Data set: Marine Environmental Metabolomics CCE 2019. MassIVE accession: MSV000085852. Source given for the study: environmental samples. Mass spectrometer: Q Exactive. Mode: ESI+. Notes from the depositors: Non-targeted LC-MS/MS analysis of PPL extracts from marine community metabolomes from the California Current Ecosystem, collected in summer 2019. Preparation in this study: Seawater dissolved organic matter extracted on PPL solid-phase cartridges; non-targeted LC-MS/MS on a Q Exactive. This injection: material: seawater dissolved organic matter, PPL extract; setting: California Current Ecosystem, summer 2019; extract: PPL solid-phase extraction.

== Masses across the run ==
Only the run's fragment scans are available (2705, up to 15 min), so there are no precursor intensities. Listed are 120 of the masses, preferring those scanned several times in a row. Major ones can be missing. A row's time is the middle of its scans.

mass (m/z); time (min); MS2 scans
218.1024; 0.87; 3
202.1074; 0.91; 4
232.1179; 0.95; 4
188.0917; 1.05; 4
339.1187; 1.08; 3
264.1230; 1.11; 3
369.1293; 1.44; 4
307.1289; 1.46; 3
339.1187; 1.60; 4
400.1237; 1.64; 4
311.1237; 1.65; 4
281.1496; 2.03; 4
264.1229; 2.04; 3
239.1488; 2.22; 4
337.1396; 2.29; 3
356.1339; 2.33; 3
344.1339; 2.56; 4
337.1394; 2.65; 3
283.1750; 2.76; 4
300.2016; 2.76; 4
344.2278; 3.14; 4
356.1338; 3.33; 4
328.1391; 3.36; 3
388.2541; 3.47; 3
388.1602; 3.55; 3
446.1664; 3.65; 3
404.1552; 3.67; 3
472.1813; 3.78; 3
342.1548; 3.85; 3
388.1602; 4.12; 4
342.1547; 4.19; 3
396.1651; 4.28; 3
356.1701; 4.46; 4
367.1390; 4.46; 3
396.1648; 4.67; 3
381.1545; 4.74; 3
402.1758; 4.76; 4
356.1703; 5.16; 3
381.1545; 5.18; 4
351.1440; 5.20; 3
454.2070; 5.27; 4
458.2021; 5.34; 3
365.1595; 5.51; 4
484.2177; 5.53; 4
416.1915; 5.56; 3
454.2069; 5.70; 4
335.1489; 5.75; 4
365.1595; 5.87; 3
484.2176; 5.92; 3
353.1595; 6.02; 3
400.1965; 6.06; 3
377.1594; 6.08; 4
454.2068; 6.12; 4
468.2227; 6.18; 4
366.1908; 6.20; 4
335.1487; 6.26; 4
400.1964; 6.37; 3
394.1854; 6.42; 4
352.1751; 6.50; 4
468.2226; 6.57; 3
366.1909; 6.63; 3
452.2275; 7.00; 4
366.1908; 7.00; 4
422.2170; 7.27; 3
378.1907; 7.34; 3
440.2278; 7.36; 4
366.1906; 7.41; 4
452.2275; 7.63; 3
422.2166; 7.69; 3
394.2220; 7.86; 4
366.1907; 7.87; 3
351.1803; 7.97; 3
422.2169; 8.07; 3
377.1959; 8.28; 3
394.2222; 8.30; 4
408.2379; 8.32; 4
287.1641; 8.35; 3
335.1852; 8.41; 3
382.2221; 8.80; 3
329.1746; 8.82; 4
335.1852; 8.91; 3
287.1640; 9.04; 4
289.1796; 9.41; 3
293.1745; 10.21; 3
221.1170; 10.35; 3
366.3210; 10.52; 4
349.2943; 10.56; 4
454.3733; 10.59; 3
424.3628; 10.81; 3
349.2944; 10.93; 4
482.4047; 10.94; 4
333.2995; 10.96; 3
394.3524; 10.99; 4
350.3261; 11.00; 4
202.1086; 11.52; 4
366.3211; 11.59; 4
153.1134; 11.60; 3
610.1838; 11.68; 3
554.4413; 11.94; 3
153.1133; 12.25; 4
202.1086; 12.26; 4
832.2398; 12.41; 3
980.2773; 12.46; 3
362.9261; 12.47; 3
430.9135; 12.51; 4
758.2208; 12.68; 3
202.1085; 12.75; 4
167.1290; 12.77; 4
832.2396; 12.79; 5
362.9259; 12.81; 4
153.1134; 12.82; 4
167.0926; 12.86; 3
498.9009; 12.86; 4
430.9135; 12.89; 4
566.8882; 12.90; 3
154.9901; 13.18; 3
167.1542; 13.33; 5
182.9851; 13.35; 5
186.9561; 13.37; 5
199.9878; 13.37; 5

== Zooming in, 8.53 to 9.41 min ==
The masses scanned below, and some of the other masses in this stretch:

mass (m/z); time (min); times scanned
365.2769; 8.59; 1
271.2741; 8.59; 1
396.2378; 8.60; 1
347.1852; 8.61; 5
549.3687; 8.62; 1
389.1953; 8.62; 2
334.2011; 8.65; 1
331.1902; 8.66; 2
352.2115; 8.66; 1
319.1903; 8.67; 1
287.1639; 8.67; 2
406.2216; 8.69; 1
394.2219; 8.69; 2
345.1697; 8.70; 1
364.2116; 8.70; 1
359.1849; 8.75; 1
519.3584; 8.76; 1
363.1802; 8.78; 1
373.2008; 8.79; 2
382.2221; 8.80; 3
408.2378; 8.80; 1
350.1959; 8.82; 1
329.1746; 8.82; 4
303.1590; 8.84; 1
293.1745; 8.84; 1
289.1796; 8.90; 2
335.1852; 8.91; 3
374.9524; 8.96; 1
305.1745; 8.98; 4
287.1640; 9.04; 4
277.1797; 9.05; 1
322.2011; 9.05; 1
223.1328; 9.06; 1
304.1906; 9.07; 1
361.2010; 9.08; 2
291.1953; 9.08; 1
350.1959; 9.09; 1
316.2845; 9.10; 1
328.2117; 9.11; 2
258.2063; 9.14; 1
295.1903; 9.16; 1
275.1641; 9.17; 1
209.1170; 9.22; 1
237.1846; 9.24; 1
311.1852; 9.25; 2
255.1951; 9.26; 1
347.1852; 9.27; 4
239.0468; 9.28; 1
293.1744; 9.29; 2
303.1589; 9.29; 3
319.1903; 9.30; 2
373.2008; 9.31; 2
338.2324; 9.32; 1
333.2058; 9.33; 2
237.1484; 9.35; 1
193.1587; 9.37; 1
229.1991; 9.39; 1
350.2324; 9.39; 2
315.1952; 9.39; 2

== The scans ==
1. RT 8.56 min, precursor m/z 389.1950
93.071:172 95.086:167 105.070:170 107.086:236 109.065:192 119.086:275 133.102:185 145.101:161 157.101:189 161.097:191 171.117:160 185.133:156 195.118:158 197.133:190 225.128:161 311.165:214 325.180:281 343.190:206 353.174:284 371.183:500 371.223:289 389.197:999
Tentative composition C22H29O6+. (p = 0.57).
Annotated peaks: 93.071 = C7H9+; 95.086 = C7H11+; 105.070 = C8H9+; 107.086 = C8H11+; 109.065 = C7H9O+; 119.086 = C9H11+; 133.102 = C10H13+; 145.101 = C11H13+; 157.101 = C12H13+; 161.097 = C11H13O+; 171.117 = C13H15+; 185.133 = C14H17+; 195.118 = C15H15+; 197.133 = C15H17+; 225.128 = C16H17O+; 311.165 = C20H23O3+ loss of C2H6O3; 343.190 = C21H27O4+ loss of CH2O2; 389.197 = precursor

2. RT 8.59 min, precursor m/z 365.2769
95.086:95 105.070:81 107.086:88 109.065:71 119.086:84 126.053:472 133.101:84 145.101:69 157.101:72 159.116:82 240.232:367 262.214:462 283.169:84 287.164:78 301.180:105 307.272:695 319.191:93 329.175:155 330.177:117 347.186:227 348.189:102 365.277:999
Tentative composition C19H38N2NaO3+. A better scan would help confirm this. (p = 0.88).
Annotated peaks: 95.086 = C7H11+; 105.070 = C8H9+; 107.086 = C8H11+; 109.065 = C7H9O+; 119.086 = C9H11+; 126.053 = C4H9NNaO2+; 133.101 = C10H13+; 145.101 = C11H13+; 157.101 = C12H13+; 240.232 = C15H30NO+; 262.214 = C15H29NNaO+; 365.277 = precursor

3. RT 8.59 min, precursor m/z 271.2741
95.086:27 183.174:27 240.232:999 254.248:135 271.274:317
The ion is C16H35N2O+.

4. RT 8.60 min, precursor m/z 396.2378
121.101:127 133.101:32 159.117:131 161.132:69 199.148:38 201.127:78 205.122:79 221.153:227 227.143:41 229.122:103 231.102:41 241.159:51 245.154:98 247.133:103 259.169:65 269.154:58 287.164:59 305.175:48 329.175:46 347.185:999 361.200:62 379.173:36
C21H34NO6+; most likely C21H30O6 as [M+NH4]+. No structure assigned.

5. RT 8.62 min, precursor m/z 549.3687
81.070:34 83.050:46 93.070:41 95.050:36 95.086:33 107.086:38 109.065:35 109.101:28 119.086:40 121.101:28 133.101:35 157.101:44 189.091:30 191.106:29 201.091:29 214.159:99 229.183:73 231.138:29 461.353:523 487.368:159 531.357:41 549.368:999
By mass alone: 121.101 C9H13+, 119.086 C9H11+, 109.101 C8H13+, 109.065 C7H9O+, 107.086 C8H11+, 95.086 C7H11+, 95.050 C6H7O+, 93.070 C7H9+, 83.050 C5H7O+, 81.070 C6H9+. No confident formula. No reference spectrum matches.

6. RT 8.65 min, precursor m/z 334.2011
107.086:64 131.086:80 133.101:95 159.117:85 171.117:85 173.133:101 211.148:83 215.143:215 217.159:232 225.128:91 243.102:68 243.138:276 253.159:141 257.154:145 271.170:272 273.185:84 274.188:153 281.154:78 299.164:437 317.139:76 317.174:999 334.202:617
C19H28NO4+; most likely C19H24O4 as [M+NH4]+. No structure assigned.

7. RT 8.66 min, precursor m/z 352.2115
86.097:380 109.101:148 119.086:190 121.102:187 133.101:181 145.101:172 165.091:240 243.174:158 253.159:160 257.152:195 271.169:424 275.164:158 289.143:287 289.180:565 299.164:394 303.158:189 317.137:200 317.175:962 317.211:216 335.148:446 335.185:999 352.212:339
The ion is C19H30NO5+.

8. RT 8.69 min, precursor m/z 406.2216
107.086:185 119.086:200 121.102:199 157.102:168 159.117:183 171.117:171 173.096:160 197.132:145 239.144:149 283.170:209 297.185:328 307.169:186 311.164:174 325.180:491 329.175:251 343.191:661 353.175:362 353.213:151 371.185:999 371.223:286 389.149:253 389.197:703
C22H32NO6+; most likely C22H28O6 as [M+NH4]+. No structure assigned. (p = 0.95).
Annotated peaks: 107.086 = C8H11+; 119.086 = C9H11+; 121.102 = C9H13+; 157.102 = C12H13+; 159.117 = C12H15+; 171.117 = C13H15+; 173.096 = C12H13O+; 197.132 = C15H17+; 239.144 = C17H19O+; 283.170 = C19H23O2+; 297.185 = C20H25O2+; 325.180 = C21H25O3+; 329.175 = C20H25O4+ loss of C2H7NO2; 343.191 = C21H27O4+ loss of CH5NO2; 389.197 = C22H29O6+ loss of NH3

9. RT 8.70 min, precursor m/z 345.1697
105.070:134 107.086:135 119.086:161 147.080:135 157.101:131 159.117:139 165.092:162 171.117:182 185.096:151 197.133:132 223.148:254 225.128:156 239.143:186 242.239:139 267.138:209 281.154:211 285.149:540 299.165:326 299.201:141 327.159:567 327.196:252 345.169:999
The ion is C20H25O5+. (p = 1.00).
Annotated peaks: 105.070 = C8H9+; 107.086 = C8H11+; 119.086 = C9H11+; 147.080 = C10H11O+; 157.101 = C12H13+; 159.117 = C12H15+; 165.092 = C10H13O2+; 171.117 = C13H15+; 185.096 = C13H13O+; 197.133 = C15H17+; 225.128 = C16H17O+; 267.138 = C18H19O2+ loss of C2H6O3; 281.154 = C19H21O2+ loss of CH2O2 + H2O; 285.149 = C18H21O3+ loss of C2H4O2; 299.165 = C19H23O3+ loss of CH2O2; 327.159 = C20H23O4+ loss of H2O; 345.169 = precursor

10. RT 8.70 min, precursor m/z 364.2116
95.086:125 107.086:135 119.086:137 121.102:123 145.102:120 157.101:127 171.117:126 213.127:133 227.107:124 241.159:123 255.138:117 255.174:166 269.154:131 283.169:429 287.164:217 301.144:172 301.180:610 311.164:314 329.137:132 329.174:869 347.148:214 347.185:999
C20H30NO5+; most likely C20H26O5 as [M+NH4]+. No structure assigned. (p = 0.97).
Annotated peaks: 95.086 = C7H11+; 107.086 = C8H11+; 119.086 = C9H11+; 121.102 = C9H13+; 145.102 = C11H13+; 157.101 = C12H13+; 171.117 = C13H15+; 213.127 = C15H17O+; 241.159 = C17H21O+; 255.138 = C17H19O2+; 269.154 = C18H21O2+; 283.169 = C19H23O2+; 287.164 = C18H23O3+ loss of C2H7NO2; 301.144 = C18H21O4+; 301.180 = C19H25O3+ loss of CH5NO2

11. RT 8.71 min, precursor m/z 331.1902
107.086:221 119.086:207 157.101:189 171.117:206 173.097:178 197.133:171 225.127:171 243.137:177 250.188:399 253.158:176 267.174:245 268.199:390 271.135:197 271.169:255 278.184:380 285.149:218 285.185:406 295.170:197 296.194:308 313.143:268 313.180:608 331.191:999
The ion is C20H27O4+. (p = 1.00).
Annotated peaks: 107.086 = C8H11+; 119.086 = C9H11+; 157.101 = C12H13+; 171.117 = C13H15+; 173.097 = C12H13O+; 197.133 = C15H17+; 267.174 = C19H23O+ loss of CH2O2 + H2O; 285.149 = C18H21O3+ loss of C2H6O; 285.185 = C19H25O2+ loss of CH2O2; 295.170 = C20H23O2+ loss of 2 H2O; 313.180 = C20H25O3+ loss of H2O; 331.191 = precursor

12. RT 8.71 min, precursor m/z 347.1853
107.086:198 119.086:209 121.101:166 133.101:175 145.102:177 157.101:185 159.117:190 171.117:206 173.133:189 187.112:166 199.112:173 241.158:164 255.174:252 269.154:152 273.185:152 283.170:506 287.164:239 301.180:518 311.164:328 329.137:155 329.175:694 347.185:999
The ion is C20H27O5+. (p = 1.00).
Annotated peaks: 107.086 = C8H11+; 119.086 = C9H11+; 121.101 = C9H13+; 133.101 = C10H13+; 145.102 = C11H13+; 157.101 = C12H13+; 159.117 = C12H15+; 171.117 = C13H15+; 173.133 = C13H17+; 187.112 = C13H15O+; 199.112 = C14H15O+; 269.154 = C18H21O2+ loss of C2H6O3; 273.185 = C18H25O2+ loss of C2H2O3; 283.170 = C19H23O2+ loss of CH2O2 + H2O; 287.164 = C18H23O3+ loss of C2H4O2; 301.180 = C19H25O3+ loss of CH2O2; 311.164 = C20H23O3+ loss of 2 H2O; 329.175 = C20H25O4+ loss of H2O; 347.185 = precursor

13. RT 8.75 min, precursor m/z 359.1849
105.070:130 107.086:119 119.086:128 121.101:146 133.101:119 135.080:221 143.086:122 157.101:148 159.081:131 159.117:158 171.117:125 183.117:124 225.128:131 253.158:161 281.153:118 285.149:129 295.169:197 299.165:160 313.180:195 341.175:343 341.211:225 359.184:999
Losses from the precursor: H2O to 341.175, CH2O2 to 313.180, C2H4O2 to 299.165, CH2O2 + H2O to 295.169. By mass alone: 159.081 C11H11O+, 143.086 C11H11+, 135.080 C9H11O+, 133.101 C10H13+, 121.101 C9H13+, 119.086 C9H11+, 107.086 C8H11+, 105.070 C8H9+. No confident formula. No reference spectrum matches.

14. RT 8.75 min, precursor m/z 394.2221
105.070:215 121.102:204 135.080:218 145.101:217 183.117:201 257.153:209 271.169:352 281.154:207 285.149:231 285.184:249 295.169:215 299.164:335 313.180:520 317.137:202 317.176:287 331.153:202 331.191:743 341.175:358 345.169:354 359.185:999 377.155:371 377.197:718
C21H32NO6+; most likely C21H28O6 as [M+NH4]+. No structure assigned. (p = 0.96).
Annotated peaks: 105.070 = C8H9+; 121.102 = C9H13+; 135.080 = C9H11O+; 145.101 = C11H13+; 183.117 = C14H15+; 271.169 = C18H23O2+; 281.154 = C19H21O2+; 285.149 = C18H21O3+; 313.180 = C20H25O3+; 317.176 = C19H25O4+ loss of C2H7NO2; 331.191 = C20H27O4+ loss of CH5NO2; 341.175 = C21H25O4+ loss of 2 H2O + NH3; 359.185 = C21H27O5+ loss of H2O + NH3; 377.197 = C21H29O6+ loss of NH3

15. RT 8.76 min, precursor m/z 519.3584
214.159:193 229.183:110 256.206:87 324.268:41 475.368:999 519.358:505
C33H47N2O3+; most likely C33H46N2O3 as [M+H]+. No structure assigned. (p = 0.73).
Annotated peaks: 214.159 = C15H20N+; 229.183 = C16H23N+•; 256.206 = C18H26N+; 475.368 = C32H47N2O+ loss of CO2; 519.358 = precursor

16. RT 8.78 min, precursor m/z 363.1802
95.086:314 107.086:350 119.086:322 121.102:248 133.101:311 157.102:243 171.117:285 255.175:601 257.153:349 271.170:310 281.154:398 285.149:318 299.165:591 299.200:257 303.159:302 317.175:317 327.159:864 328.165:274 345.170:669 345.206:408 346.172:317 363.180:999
C20H27O6+; most likely C20H26O6 as [M+H]+. No structure assigned. (p = 0.91).
Annotated peaks: 95.086 = C7H11+; 107.086 = C8H11+; 119.086 = C9H11+; 121.102 = C9H13+; 133.101 = C10H13+; 157.102 = C12H13+; 171.117 = C13H15+; 255.175 = C18H23O+; 271.170 = C18H23O2+ loss of C2H4O4; 285.149 = C18H21O3+ loss of C2H6O3; 299.165 = C19H23O3+ loss of CH2O2 + H2O; 317.175 = C19H25O4+ loss of CH2O2; 327.159 = C20H23O4+ loss of 2 H2O; 345.170 = C20H25O5+ loss of H2O; 363.180 = precursor

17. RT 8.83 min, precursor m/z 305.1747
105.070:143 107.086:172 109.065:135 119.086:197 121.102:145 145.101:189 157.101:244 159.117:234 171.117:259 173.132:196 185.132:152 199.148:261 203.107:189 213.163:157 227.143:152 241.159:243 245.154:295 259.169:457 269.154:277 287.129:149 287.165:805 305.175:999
The ion is C18H25O4+. (p = 1.00).
Annotated peaks: 105.070 = C8H9+; 107.086 = C8H11+; 109.065 = C7H9O+; 119.086 = C9H11+; 121.102 = C9H13+; 145.101 = C11H13+; 157.101 = C12H13+; 159.117 = C12H15+; 171.117 = C13H15+; 173.132 = C13H17+; 185.132 = C14H17+; 199.148 = C15H19+; 203.107 = C13H15O2+; 227.143 = C16H19O+ loss of C2H6O3; 241.159 = C17H21O+ loss of CH2O2 + H2O; 245.154 = C16H21O2+ loss of C2H4O2; 259.169 = C17H23O2+ loss of CH2O2; 269.154 = C18H21O2+ loss of 2 H2O; 287.165 = C18H23O3+ loss of H2O; 305.175 = precursor

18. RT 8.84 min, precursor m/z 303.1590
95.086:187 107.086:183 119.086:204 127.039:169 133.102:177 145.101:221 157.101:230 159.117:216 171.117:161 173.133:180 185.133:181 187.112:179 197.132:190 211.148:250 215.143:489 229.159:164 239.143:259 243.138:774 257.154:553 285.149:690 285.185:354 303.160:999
The ion is C18H23O4+. (p = 1.00).
Annotated peaks: 95.086 = C7H11+; 107.086 = C8H11+; 119.086 = C9H11+; 127.039 = C6H7O3+; 133.102 = C10H13+; 145.101 = C11H13+; 157.101 = C12H13+; 159.117 = C12H15+; 171.117 = C13H15+; 173.133 = C13H17+; 185.133 = C14H17+; 187.112 = C13H15O+; 197.132 = C15H17+; 211.148 = C16H19+ loss of C2H4O4; 215.143 = C15H19O+ loss of C3H4O3; 229.159 = C16H21O+ loss of C2H2O3; 239.143 = C17H19O+ loss of CH2O2 + H2O; 243.138 = C16H19O2+ loss of C2H4O2; 257.154 = C17H21O2+ loss of CH2O2; 285.149 = C18H21O3+ loss of H2O; 303.160 = precursor

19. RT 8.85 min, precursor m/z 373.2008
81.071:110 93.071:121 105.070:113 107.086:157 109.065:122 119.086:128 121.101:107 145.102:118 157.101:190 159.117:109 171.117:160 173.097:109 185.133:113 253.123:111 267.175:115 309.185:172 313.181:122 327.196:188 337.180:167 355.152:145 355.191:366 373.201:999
The ion is C22H29O5+. (p = 1.00).
Annotated peaks: 81.071 = C6H9+; 93.071 = C7H9+; 105.070 = C8H9+; 107.086 = C8H11+; 109.065 = C7H9O+; 119.086 = C9H11+; 121.101 = C9H13+; 145.102 = C11H13+; 157.101 = C12H13+; 159.117 = C12H15+; 171.117 = C13H15+; 173.097 = C12H13O+; 185.133 = C14H17+; 253.123 = C17H17O2+; 267.175 = C19H23O+; 309.185 = C21H25O2+ loss of CH2O2 + H2O; 313.181 = C20H25O3+ loss of C2H4O2; 327.196 = C21H27O3+ loss of CH2O2; 337.180 = C22H25O3+ loss of 2 H2O; 355.191 = C22H27O4+ loss of H2O; 373.201 = precursor

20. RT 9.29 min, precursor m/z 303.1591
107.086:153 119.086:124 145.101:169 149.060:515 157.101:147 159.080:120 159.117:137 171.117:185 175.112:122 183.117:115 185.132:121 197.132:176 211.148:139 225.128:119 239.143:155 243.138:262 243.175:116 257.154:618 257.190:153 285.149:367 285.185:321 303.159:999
The ion is C18H23O4+. (p = 1.00).
Annotated peaks: 107.086 = C8H11+; 119.086 = C9H11+; 145.101 = C11H13+; 149.060 = C9H9O2+; 157.101 = C12H13+; 159.080 = C11H11O+; 159.117 = C12H15+; 171.117 = C13H15+; 175.112 = C12H15O+; 183.117 = C14H15+; 197.132 = C15H17+; 211.148 = C16H19+ loss of C2H4O4; 225.128 = C16H17O+ loss of C2H6O3; 239.143 = C17H19O+ loss of CH2O2 + H2O; 243.138 = C16H19O2+ loss of C2H4O2; 257.154 = C17H21O2+ loss of CH2O2; 285.149 = C18H21O3+ loss of H2O; 303.159 = precursor

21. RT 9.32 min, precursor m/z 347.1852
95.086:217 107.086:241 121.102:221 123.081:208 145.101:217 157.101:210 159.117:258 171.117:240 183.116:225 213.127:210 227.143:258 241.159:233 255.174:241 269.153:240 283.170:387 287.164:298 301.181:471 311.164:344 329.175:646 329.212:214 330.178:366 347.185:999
The ion is C20H27O5+. (p = 0.99).
Annotated peaks: 95.086 = C7H11+; 107.086 = C8H11+; 121.102 = C9H13+; 123.081 = C8H11O+; 145.101 = C11H13+; 157.101 = C12H13+; 159.117 = C12H15+; 171.117 = C13H15+; 241.159 = C17H21O+; 255.174 = C18H23O+ loss of C2H4O4; 283.170 = C19H23O2+ loss of CH2O2 + H2O; 301.181 = C19H25O3+ loss of CH2O2; 329.175 = C20H25O4+ loss of H2O; 347.185 = precursor

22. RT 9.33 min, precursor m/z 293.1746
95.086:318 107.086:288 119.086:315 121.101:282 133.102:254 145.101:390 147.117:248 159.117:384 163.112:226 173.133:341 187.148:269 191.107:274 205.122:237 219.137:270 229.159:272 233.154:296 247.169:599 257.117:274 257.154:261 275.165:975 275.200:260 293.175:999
The ion is C17H25O4+. (p = 1.00).
Annotated peaks: 95.086 = C7H11+; 107.086 = C8H11+; 119.086 = C9H11+; 121.101 = C9H13+; 133.102 = C10H13+; 145.101 = C11H13+; 147.117 = C11H15+; 159.117 = C12H15+; 163.112 = C11H15O+; 173.133 = C13H17+; 187.148 = C14H19+; 191.107 = C12H15O2+; 205.122 = C13H17O2+ loss of C4H8O2; 229.159 = C16H21O+ loss of CH2O2 + H2O; 233.154 = C15H21O2+ loss of C2H4O2; 257.154 = C17H21O2+ loss of 2 H2O; 275.165 = C17H23O3+ loss of H2O; 293.175 = precursor

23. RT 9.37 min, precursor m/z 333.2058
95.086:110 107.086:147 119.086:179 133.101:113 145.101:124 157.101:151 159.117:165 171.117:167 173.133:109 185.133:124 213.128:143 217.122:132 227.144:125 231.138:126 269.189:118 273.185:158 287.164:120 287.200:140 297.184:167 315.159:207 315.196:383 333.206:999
The ion is C20H29O4+. (p = 0.99).
Annotated peaks: 95.086 = C7H11+; 107.086 = C8H11+; 119.086 = C9H11+; 133.101 = C10H13+; 145.101 = C11H13+; 157.101 = C12H13+; 159.117 = C12H15+; 171.117 = C13H15+; 173.133 = C13H17+; 185.133 = C14H17+; 213.128 = C15H17O+; 217.122 = C14H17O2+; 227.144 = C16H19O+; 315.196 = C20H27O3+ loss of H2O; 333.206 = precursor

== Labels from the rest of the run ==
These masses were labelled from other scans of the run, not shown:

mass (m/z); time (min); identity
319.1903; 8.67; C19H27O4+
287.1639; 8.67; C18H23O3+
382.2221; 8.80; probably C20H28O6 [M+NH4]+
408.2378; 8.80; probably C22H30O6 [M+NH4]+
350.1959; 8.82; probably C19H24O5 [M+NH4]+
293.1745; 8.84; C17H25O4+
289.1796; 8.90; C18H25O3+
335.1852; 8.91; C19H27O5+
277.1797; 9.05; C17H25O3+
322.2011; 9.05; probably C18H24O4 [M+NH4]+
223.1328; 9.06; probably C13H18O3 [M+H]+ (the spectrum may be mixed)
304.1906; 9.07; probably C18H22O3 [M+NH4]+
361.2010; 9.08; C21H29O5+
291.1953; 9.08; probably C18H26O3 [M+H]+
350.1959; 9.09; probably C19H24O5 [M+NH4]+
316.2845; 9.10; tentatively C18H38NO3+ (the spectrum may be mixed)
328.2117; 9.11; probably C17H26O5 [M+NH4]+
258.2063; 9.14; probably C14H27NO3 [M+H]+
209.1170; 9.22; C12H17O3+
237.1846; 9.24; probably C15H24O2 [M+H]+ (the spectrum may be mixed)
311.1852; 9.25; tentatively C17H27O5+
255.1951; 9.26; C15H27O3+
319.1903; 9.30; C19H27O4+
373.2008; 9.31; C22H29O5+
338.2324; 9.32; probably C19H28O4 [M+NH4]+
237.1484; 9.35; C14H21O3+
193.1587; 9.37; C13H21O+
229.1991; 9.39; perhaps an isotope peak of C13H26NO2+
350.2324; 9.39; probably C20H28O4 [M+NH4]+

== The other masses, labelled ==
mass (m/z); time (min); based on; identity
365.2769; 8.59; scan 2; tentatively C19H38N2NaO3+
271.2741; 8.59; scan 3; probably C16H35N2O+
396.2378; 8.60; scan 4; probably C21H30O6 [M+NH4]+
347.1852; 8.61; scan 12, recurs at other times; C20H27O5+ (perhaps background, or a peak's tail)
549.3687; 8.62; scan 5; unknown
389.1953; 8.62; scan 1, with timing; probably [M+H]+ of the molecule that gives 406.2216 (C22H28O6)
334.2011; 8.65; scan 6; probably C19H24O4 [M+NH4]+
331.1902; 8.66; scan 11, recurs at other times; C20H27O4+ (perhaps background, or a peak's tail)
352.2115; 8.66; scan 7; probably C19H30NO5+
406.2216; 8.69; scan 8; probably C22H28O6 [M+NH4]+
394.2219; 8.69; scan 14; probably C21H28O6 [M+NH4]+
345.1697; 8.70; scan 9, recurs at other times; C20H25O5+ (perhaps background, or a peak's tail)
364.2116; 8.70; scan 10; probably C20H26O5 [M+NH4]+
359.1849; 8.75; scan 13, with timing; probably [M+H-H2O]+ of the molecule that gives 394.2219 (C21H28O6)
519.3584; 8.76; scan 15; probably C33H46N2O3 [M+H]+
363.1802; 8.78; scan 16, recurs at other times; probably C20H26O6 [M+H]+ (perhaps background, or a peak's tail)
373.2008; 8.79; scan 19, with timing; probably [M+H-H2O]+ of the molecule that gives 408.2378 (C22H30O6)
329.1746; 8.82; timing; probably [M+H-2H2O]+ of the molecule that gives 382.2221 (C20H28O6)
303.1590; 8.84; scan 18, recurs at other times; C18H23O4+ (perhaps background, or a peak's tail)
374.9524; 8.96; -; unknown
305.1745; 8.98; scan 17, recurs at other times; C18H25O4+ (perhaps background, or a peak's tail)
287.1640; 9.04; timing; probably [M+H-H2O]+ of the molecule that gives 322.2011 (C18H24O4)
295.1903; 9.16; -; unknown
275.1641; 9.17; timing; probably [M+H-2H2O]+ of the molecule that gives 328.2117 (C17H26O5)
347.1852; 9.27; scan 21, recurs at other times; C20H27O5+ (perhaps background, or a peak's tail)
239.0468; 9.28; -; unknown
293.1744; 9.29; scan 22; C17H25O4+
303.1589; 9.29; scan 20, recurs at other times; C18H23O4+ (perhaps background, or a peak's tail)
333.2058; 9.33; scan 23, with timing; probably [M+H]+ of the molecule that gives 350.2324 (C20H28O4)
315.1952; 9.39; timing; probably [M+H-H2O]+ of the molecule that gives 350.2324 (C20H28O4)

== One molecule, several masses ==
- At 8.69 min, 2 masses probably come from one molecule, C22H28O6: 406.2216 [M+NH4]+ and 389.1953 [M+H]+.
- At 8.69 min, 2 masses probably come from one molecule, C21H28O6: 394.2219 [M+NH4]+ and 359.1849 [M+H-H2O]+.
- At 8.80 min, 2 masses probably come from one molecule, C20H28O6: 382.2221 [M+NH4]+ and 329.1746 [M+H-2H2O]+.
- At 8.80 min, 2 masses probably come from one molecule, C22H30O6: 408.2378 [M+NH4]+ and 373.2008 [M+H-H2O]+.
- At 9.05 min, 2 masses probably come from one molecule, C18H24O4: 322.2011 [M+NH4]+ and 287.1640 [M+H-H2O]+.
- At 9.11 min, 2 masses probably come from one molecule, C17H26O5: 328.2117 [M+NH4]+ and 275.1641 [M+H-2H2O]+.
- At 9.39 min, 3 masses probably come from one molecule, C20H28O4: 350.2324 [M+NH4]+, 333.2058 [M+H]+ and 315.1952 [M+H-H2O]+.